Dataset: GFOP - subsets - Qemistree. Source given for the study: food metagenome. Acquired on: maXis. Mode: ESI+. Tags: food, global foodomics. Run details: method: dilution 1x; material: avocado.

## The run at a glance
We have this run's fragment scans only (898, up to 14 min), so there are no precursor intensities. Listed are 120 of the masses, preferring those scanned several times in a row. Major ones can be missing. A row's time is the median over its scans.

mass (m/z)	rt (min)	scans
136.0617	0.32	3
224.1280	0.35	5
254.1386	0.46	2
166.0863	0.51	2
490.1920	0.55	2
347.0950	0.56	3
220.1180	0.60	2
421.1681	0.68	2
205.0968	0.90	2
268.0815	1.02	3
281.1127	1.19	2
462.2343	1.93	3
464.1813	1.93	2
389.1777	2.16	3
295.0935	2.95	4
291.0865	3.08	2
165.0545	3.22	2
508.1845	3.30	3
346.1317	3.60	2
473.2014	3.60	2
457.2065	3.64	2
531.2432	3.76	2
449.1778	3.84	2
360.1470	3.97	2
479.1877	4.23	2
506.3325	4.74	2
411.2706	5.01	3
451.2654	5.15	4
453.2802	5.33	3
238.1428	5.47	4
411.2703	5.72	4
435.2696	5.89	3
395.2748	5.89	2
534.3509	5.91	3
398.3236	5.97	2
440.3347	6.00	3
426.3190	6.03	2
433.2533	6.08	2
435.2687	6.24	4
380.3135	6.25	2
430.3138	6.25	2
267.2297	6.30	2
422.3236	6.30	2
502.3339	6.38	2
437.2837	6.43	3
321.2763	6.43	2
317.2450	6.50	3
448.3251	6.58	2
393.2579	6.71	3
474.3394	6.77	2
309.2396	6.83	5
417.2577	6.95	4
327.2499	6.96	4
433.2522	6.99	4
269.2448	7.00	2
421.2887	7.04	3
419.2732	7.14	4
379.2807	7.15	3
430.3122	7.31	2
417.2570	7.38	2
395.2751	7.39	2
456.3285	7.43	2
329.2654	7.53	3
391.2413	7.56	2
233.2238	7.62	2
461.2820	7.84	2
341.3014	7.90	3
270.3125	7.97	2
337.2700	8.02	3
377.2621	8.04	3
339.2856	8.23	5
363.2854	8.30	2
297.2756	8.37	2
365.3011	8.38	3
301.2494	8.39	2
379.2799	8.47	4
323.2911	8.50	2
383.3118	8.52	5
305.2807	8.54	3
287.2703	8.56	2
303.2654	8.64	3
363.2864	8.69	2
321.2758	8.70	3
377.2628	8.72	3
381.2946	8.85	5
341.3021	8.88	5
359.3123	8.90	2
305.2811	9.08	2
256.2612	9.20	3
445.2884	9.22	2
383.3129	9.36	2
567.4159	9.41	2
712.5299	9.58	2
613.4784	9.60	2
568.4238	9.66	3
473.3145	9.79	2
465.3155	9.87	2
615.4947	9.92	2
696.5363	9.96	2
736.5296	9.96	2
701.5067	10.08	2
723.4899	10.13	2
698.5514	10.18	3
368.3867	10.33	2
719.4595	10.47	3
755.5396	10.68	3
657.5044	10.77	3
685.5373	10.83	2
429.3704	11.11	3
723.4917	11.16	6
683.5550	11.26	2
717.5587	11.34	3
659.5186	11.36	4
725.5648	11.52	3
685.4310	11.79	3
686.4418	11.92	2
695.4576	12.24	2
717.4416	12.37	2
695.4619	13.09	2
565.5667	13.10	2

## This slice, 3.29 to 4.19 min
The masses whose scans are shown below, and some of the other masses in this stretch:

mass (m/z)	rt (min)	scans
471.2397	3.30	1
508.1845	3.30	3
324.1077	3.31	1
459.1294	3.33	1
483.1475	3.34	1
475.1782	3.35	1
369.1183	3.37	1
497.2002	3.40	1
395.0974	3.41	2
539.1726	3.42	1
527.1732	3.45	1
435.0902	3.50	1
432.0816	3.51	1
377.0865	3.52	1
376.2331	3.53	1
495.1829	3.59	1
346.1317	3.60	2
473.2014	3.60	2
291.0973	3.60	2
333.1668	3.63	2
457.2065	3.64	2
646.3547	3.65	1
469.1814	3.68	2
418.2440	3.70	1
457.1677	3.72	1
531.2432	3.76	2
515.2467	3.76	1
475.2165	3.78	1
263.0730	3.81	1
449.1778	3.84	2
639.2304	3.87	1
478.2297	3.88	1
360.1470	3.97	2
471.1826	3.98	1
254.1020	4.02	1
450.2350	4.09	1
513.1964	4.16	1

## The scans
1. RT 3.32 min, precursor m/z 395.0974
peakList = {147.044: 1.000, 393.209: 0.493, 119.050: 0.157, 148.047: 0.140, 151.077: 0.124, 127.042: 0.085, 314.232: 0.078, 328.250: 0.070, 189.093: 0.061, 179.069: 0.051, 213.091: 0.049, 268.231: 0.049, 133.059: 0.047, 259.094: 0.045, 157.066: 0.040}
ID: C18H19O10+; most likely C18H20O11 as [M+H-H2O]+. No structure assigned. A better scan would help confirm this. Estimated probability 0.78.
Peak assignments: 119.050 C8H7O+ | 147.044 C9H7O2+ | 151.077 C9H11O2+ | 157.066 C11H9O+ | 179.069 C10H11O3+ | 213.091 C14H13O2+ | 259.094 C15H15O4+

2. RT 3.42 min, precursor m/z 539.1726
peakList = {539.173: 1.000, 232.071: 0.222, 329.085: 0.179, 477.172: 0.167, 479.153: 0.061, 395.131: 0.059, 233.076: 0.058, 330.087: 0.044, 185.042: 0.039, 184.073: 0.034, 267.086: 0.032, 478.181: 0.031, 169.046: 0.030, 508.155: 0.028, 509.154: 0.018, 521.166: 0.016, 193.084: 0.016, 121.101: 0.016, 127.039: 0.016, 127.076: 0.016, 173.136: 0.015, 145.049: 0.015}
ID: [M+Na]+ of C23H32O13; a weak lead is COc1cc(C=CCO)cc(OC)c1OC1OC(COC(=O)CC(C)(O)CC(=O)O)C(O)C(O)C1O or something close to it. Estimated probability 0.54. Class: Saccharolipids.
Peak assignments: 121.101 C9H13+ | 127.039 C6H7O3+ | 127.076 C7H11O2+ | 169.046 C6H10NaO4+ | 185.042 C6H10NaO5+ | 477.172 C22H30NaO10+ | 479.153 C21H28NaO11+ | 521.166 C23H30NaO12+ | 539.173 precursor

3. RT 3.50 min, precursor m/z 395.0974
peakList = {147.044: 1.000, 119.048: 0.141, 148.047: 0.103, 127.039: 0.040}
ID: Tentative composition C18H19O10+. Estimated probability 0.85.
Peak assignments: 119.048 C8H7O+ | 127.039 C6H7O3+ | 147.044 C9H7O2+

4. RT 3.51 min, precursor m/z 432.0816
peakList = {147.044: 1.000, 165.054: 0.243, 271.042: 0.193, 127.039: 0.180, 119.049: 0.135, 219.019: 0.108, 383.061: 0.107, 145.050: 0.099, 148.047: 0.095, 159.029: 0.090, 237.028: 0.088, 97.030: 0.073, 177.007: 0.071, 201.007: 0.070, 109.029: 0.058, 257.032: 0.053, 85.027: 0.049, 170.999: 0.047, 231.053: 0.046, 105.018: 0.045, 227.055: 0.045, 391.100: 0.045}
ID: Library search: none. Ranked ion formulas (unconfirmed): C15H19N3O10P+ 0.12. Small ions: 97.030 C5H5O2+.

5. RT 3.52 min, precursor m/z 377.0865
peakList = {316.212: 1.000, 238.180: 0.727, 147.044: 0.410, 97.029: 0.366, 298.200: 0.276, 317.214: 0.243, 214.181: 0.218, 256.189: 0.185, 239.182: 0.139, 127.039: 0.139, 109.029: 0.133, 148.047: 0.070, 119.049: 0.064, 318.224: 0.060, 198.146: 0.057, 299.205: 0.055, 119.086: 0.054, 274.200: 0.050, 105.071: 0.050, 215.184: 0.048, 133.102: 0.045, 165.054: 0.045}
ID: Tentative composition C18H17O9+. A better scan would help confirm this. Some main peaks are unassigned, so the spectrum may be mixed.

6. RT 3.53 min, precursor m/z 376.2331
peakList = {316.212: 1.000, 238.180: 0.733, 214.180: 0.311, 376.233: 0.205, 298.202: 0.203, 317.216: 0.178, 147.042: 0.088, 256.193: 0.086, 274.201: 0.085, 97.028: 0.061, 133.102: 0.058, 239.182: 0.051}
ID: C18H34NO7+; most likely C18H33NO7 as [M+H]+. No structure assigned. Estimated probability 0.74.
Peak assignments: 97.028 C5H5O2+ | 133.102 C10H13+ | 147.042 C9H7O2+ | 214.180 C12H24NO2+ | 238.180 C14H24NO2+ | 256.193 C14H26NO3+ | 274.201 C14H28NO4+ | 298.202 C16H28NO4+ | 316.212 C16H30NO5+ | 376.233 precursor

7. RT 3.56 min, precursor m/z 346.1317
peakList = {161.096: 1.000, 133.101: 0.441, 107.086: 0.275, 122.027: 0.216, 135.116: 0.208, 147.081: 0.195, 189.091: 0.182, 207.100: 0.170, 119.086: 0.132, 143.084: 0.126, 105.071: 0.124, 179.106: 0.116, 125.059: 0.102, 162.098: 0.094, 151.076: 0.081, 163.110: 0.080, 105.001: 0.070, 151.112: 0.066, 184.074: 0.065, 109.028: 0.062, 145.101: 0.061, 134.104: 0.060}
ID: C15H24NO6S+; most likely C15H23NO6S as [M+H]+. No structure assigned. Estimated probability 0.76.
Peak assignments: 105.001 C3H5O2S+ | 105.071 C8H9+ | 107.086 C8H11+ | 109.028 C6H5O2+ | 119.086 C9H11+ | 122.027 C3H8NO2S+ | 125.059 C7H9O2+ | 133.101 C10H13+ | 135.116 C10H15+ | 143.084 C11H11+ | 145.101 C11H13+ | 147.081 C10H11O+ | 151.076 C9H11O2+ | 151.112 C10H15O+ | 161.096 C11H13O+ | 163.110 C11H15O+ | 179.106 C11H15O2+ | 189.091 C12H13O2+ | 207.100 C12H15O3+

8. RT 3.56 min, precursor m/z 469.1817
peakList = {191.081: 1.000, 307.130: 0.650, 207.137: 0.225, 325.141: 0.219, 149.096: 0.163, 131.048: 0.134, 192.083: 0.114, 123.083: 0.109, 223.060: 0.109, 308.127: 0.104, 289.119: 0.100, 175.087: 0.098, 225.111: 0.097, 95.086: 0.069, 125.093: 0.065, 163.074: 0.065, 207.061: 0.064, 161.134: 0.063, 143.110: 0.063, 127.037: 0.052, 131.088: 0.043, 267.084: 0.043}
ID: Tentative composition C21H29N2O10+. A better scan would help confirm this. Estimated probability 0.77.
Peak assignments: 95.086 C7H11+ | 127.037 C6H7O3+ | 131.048 C9H7O+ | 149.096 C10H13O+ | 163.074 C10H11O2+ | 175.087 C10H11N2O+ | 191.081 C10H11N2O2+ | 207.061 C6H11N2O6+ | 207.137 C13H19O2+ | 223.060 C11H11O5+ | 225.111 C12H17O4+ | 289.119 C15H17N2O4+ | 307.130 C15H19N2O5+ | 308.127 C19H18NO3+

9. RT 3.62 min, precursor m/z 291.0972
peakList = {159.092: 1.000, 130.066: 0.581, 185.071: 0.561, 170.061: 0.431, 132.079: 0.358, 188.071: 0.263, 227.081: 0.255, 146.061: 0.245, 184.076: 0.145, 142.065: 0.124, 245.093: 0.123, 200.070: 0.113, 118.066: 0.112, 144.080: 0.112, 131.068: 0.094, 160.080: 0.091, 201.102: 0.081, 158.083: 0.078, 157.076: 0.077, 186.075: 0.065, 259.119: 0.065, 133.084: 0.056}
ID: [M+H]+ of C14H14N2O5; best candidate, uncertain: Malonyltryptophan, O=C(O)CC(=O)NC(Cc1c[nH]c2ccccc12)C(=O)O. Estimated probability 0.66. Class: Carboxylic acids and derivatives.
Peak assignments: 118.066 C8H8N+ | 130.066 C9H8N+ | 132.079 C9H10N+ | 142.065 C10H8N+ | 144.080 C10H10N+ | 146.061 C9H8NO+ | 157.076 C10H9N2+ | 159.092 C10H11N2+ | 170.061 C11H8NO+ | 184.076 C12H10NO+ | 185.071 C11H9N2O+ | 188.071 C11H10NO2+ | 200.070 C12H10NO2+ | 201.102 C12H13N2O+ | 227.081 C13H11N2O2+ | 245.093 C13H13N2O3+
Structure candidates for C14H14N2O5 [M+H]+, most likely first: Malonyltryptophan, O=C(O)CC(=O)NC(Cc1c[nH]c2ccccc12)C(=O)O, p=0.66 | something else, p=0.34

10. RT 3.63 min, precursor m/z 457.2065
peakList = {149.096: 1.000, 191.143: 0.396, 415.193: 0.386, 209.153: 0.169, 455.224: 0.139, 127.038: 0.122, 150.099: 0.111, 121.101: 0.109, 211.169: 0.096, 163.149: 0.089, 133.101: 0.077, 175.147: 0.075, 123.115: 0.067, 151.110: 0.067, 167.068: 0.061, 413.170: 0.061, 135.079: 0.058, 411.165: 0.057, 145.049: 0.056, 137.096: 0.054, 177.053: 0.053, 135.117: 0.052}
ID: C22H33O10+; most likely C22H32O10 as [M+H]+. No structure assigned. Estimated probability 0.79.
Peak assignments: 121.101 C9H13+ | 123.115 C9H15+ | 127.038 C6H7O3+ | 133.101 C10H13+ | 135.079 C9H11O+ | 135.117 C10H15+ | 137.096 C9H13O+ | 145.049 C6H9O4+ | 149.096 C10H13O+ | 151.110 C10H15O+ | 163.149 C12H19+ | 167.068 C9H11O3+ | 175.147 C13H19+ | 177.053 C10H9O3+ | 191.143 C13H19O+ | 209.153 C13H21O2+ | 211.169 C13H23O2+ | 411.165 C20H27O9+ | 415.193 C20H31O9+
Structure candidates for C22H32O10 [M+H]+, most likely first: CC1=CC(=O)CC(C)(C)C1=CCC(C)OC1OC(COC(=O)CC(=O)O)C(O)C(O)C1O (in silico), p=0.22 | something else, p=0.78

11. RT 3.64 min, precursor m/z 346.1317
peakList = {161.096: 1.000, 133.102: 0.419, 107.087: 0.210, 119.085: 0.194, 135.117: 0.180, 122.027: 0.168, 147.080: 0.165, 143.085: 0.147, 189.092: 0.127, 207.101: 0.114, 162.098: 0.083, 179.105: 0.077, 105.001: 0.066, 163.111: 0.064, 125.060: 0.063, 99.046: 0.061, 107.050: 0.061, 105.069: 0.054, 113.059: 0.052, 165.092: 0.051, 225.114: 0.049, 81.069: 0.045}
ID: C15H24NO6S+; most likely C15H23NO6S as [M+H]+. No structure assigned. Estimated probability 0.76.
Peak assignments: 81.069 C6H9+ | 105.001 C3H5O2S+ | 105.069 C8H9+ | 107.050 C7H7O+ | 107.087 C8H11+ | 113.059 C6H9O2+ | 119.085 C9H11+ | 122.027 C3H8NO2S+ | 125.060 C7H9O2+ | 133.102 C10H13+ | 135.117 C10H15+ | 143.085 C11H11+ | 147.080 C10H11O+ | 161.096 C11H13O+ | 163.111 C11H15O+ | 179.105 C11H15O2+ | 207.101 C12H15O3+

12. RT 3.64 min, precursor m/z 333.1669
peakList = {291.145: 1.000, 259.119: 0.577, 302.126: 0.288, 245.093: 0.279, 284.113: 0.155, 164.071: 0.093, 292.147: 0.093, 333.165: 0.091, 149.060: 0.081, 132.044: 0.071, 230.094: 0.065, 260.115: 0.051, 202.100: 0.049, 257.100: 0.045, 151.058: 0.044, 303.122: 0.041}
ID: C15H21N6O3+; most likely C15H20N6O3 as [M+H]+. No structure assigned. Estimated probability 0.71.
Peak assignments: 132.044 C8H6NO+ | 149.060 C9H9O2+ | 164.071 C9H10NO2+ | 230.094 C12H12N3O2+ | 245.093 C13H13N2O3+ | 259.119 C13H15N4O2+ | 260.115 C12H14N5O2+ | 284.113 C14H14N5O2+ | 291.145 C14H19N4O3+ | 302.126 C14H16N5O3+ | 303.122 C13H15N6O3+ | 333.165 precursor

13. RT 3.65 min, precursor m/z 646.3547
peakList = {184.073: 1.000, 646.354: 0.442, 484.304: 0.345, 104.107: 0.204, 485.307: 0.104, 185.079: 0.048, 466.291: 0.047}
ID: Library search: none. No confident formula. Losses from the precursor: C6H10O5 to 484.304. Small ions: 104.107 C5H14NO+.

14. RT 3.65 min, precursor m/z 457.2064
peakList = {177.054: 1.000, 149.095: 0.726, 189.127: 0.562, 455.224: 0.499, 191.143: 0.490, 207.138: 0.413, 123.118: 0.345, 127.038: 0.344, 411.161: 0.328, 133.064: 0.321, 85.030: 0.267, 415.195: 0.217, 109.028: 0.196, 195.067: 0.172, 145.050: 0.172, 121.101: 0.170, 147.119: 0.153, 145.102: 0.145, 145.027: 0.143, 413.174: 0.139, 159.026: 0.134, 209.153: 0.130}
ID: C22H33O10+; most likely C22H32O10 as [M+H]+. No structure assigned. A better scan would help confirm this. Estimated probability 0.81.
Peak assignments: 85.030 C4H5O2+ | 109.028 C6H5O2+ | 121.101 C9H13+ | 123.118 C9H15+ | 127.038 C6H7O3+ | 133.064 C9H9O+ | 145.027 C9H5O2+ | 145.050 C6H9O4+ | 145.102 C11H13+ | 149.095 C10H13O+ | 177.054 C10H9O3+ | 189.127 C13H17O+ | 191.143 C13H19O+ | 195.067 C10H11O4+ | 207.138 C13H19O2+ | 209.153 C13H21O2+ | 411.161 C20H27O9+ | 415.195 C20H31O9+
Structure candidates for C22H32O10 [M+H]+, most likely first: CC1=CC(=O)CC(C)(C)C1=CCC(C)OC1OC(COC(=O)CC(=O)O)C(O)C(O)C1O (in silico), p=0.20 | something else, p=0.80

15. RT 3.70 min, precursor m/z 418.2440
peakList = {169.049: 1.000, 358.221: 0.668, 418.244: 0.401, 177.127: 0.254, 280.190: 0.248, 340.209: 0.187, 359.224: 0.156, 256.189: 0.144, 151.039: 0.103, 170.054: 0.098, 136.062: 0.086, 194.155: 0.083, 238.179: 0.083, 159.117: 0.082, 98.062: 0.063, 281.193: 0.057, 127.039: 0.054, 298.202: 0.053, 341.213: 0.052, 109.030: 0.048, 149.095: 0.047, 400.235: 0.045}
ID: Tentative composition C20H36NO8+. This spectrum alone may not be enough to confirm it. Estimated probability 0.59.
Peak assignments: 109.030 C6H5O2+ | 127.039 C6H7O3+ | 136.062 C4H10NO4+ | 149.095 C10H13O+ | 151.039 C8H7O3+ | 159.117 C12H15+ | 169.049 C8H9O4+ | 177.127 C12H17O+ | 194.155 C12H20NO+ | 238.179 C14H24NO2+ | 256.189 C14H26NO3+ | 280.190 C16H26NO3+ | 298.202 C16H28NO4+ | 340.209 C18H30NO5+ | 358.221 C18H32NO6+ | 400.235 C20H34NO7+ | 418.244 precursor

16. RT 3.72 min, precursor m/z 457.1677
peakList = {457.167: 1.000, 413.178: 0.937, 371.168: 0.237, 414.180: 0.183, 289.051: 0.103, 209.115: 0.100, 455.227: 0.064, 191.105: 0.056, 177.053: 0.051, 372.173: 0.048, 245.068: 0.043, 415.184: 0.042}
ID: C19H30NaO11+; most likely C19H30O11 as [M+Na]+. No structure assigned. Estimated probability 0.87.
Peak assignments: 289.051 C9H14NaO9+ | 371.168 C16H28NaO8+ | 413.178 C18H30NaO9+ | 457.167 precursor

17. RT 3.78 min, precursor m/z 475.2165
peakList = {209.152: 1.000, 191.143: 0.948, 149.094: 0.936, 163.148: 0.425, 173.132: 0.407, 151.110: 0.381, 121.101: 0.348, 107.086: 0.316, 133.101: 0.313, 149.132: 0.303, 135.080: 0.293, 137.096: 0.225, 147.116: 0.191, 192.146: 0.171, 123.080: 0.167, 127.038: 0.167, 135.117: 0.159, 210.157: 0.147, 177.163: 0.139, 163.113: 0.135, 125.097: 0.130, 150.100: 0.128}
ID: C22H35O11+; most likely C22H34O11 as [M+H]+. No structure assigned. Estimated probability 0.83.
Peak assignments: 107.086 C8H11+ | 121.101 C9H13+ | 123.080 C8H11O+ | 125.097 C8H13O+ | 127.038 C6H7O3+ | 133.101 C10H13+ | 135.080 C9H11O+ | 135.117 C10H15+ | 137.096 C9H13O+ | 147.116 C11H15+ | 149.094 C10H13O+ | 149.132 C11H17+ | 151.110 C10H15O+ | 163.113 C11H15O+ | 163.148 C12H19+ | 173.132 C13H17+ | 177.163 C13H21+ | 191.143 C13H19O+ | 209.152 C13H21O2+

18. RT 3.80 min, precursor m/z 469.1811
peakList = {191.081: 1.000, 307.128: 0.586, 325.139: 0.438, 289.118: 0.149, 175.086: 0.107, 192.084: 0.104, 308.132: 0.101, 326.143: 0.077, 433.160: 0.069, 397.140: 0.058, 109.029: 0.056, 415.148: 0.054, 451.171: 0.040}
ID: Tentative composition C21H29N2O10+. Estimated probability 0.85.
Peak assignments: 109.029 C6H5O2+ | 175.086 C10H11N2O+ | 191.081 C10H11N2O2+ | 289.118 C15H17N2O4+ | 307.128 C15H19N2O5+ | 325.139 C15H21N2O6+ | 397.140 C21H21N2O6+ | 415.148 C21H23N2O7+ | 433.160 C21H25N2O8+ | 451.171 C21H27N2O9+

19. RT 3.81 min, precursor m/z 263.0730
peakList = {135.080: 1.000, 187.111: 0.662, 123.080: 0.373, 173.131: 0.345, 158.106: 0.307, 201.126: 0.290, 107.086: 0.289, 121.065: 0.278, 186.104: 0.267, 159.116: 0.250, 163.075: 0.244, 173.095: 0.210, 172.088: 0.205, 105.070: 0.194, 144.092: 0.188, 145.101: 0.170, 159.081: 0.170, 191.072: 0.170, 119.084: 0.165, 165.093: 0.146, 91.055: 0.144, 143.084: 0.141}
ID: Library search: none. Ranked ion formulas (unconfirmed): C14H15O3S+ 0.64. Under C14H15O3S+: fragments: 187.111 C13H15O+, 173.095 C12H13O+, 165.093 C10H13O2+, 163.075 C10H11O2+, 159.116 C12H15+, 159.081 C11H11O+, 145.101 C11H13+, 143.084 C11H11+, 135.080 C9H11O+, 123.080 C8H11O+, 121.065 C8H9O+, 119.084 C9H11+, 107.086 C8H11+, 105.070 C8H9+, 91.055 C7H7+.

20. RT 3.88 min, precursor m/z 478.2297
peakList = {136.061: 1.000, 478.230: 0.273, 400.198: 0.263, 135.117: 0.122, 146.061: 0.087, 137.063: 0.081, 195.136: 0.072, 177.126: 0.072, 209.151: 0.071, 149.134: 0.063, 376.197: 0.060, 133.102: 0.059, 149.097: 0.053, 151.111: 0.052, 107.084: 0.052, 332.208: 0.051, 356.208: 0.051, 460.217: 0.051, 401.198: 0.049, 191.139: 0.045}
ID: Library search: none. No confident formula. Small ions: 149.134 C11H17+, 135.117 C10H15+.

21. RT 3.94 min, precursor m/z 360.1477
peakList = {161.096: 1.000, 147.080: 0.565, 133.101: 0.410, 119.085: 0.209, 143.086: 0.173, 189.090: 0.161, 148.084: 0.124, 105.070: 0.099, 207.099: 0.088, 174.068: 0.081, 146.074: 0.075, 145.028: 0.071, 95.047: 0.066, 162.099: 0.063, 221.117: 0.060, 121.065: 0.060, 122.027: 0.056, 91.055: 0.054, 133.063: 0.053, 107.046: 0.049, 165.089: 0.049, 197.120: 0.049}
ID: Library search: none. No confident formula.

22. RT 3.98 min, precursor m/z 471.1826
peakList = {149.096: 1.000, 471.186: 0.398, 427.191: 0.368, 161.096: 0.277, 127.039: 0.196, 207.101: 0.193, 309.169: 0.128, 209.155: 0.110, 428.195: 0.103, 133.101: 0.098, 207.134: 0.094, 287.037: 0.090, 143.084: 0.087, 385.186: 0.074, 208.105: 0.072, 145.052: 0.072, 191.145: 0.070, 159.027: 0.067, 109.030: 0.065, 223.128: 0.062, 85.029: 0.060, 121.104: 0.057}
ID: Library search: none. Ranked ion formulas (unconfirmed): C20H32NaO11+ 0.19. Losses from the precursor: CO2 to 427.191. Small ions: 85.029 C4H5O2+.

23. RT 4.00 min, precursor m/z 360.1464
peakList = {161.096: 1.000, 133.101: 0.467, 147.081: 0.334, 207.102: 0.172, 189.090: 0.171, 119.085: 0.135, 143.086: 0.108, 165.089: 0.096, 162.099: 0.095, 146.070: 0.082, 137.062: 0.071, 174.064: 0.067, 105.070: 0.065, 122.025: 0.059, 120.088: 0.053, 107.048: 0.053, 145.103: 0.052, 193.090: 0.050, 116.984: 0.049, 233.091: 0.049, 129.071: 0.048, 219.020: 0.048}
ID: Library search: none. Ranked ion formulas (unconfirmed): C11H26N3O8S+ 0.14.

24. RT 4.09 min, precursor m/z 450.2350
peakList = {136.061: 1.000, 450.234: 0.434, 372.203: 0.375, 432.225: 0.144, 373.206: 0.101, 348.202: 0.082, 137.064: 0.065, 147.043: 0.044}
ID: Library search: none. No confident formula. Losses from the precursor: H2O to 432.225.

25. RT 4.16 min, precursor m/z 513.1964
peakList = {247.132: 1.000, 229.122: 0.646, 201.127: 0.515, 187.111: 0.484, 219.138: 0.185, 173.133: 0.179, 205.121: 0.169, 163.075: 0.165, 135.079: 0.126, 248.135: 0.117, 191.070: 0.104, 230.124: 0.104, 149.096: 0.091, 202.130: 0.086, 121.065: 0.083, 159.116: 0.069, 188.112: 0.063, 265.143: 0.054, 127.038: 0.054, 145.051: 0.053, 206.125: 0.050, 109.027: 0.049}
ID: C24H33O12+; most likely C24H32O12 as [M+H]+. No structure assigned. Estimated probability 0.89. Class: Prenol lipids.
Peak assignments: 109.027 C6H5O2+ | 121.065 C8H9O+ | 127.038 C6H7O3+ | 135.079 C9H11O+ | 145.051 C6H9O4+ | 149.096 C10H13O+ | 159.116 C12H15+ | 163.075 C10H11O2+ | 173.133 C13H17+ | 187.111 C13H15O+ | 191.070 C11H11O3+ | 201.127 C14H17O+ | 205.121 C13H17O2+ | 219.138 C14H19O2+ | 229.122 C15H17O2+ | 247.132 C15H19O3+ | 265.143 C15H21O4+

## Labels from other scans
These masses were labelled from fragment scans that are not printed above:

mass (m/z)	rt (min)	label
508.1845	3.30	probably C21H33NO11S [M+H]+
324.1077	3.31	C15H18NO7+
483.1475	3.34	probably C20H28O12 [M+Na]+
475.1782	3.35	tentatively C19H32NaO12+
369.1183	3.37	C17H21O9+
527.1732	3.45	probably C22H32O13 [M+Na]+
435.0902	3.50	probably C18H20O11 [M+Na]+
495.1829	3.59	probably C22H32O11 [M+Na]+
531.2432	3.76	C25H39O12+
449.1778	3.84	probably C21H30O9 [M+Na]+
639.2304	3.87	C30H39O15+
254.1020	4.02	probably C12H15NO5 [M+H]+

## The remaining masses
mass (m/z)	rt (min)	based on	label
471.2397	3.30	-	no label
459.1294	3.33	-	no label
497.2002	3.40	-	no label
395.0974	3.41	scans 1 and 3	probably C18H20O11 [M+H-H2O]+
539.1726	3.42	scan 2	tentatively COc1cc(C=CCO)cc(OC)c1OC1OC(COC(=O)CC(C)(O)CC(=O)O)C(O)C(O)C1O or an isomer, C23H32O13 [M+Na]+
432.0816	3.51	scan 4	no label
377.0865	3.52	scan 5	tentatively C18H17O9+ (the spectrum may be mixed)
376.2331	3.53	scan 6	probably C18H33NO7 [M+H]+
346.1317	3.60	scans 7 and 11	probably C15H23NO6S [M+H]+
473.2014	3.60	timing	probably [M+H]+ of the molecule that gives 495.1829 (C22H32O11)
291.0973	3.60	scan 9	tentatively Malonyltryptophan, C14H14N2O5 [M+H]+
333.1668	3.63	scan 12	probably C15H20N6O3 [M+H]+
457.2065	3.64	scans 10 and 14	probably C22H32O10 [M+H]+
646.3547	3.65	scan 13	no label
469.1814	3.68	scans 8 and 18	tentatively C21H29N2O10+
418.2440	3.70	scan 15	tentatively C20H36NO8+
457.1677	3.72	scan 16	probably C19H30O11 [M+Na]+
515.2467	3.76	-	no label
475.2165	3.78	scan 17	probably C22H34O11 [M+H]+
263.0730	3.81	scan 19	no label
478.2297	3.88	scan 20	no label
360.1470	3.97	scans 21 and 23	no label
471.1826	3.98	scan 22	no label
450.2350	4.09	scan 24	no label
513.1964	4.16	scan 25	probably C24H32O12 [M+H]+

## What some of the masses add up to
- At 3.59 min, 2 masses probably come from one molecule, C22H32O11: 495.1829 [M+Na]+ and 473.2014 [M+H]+.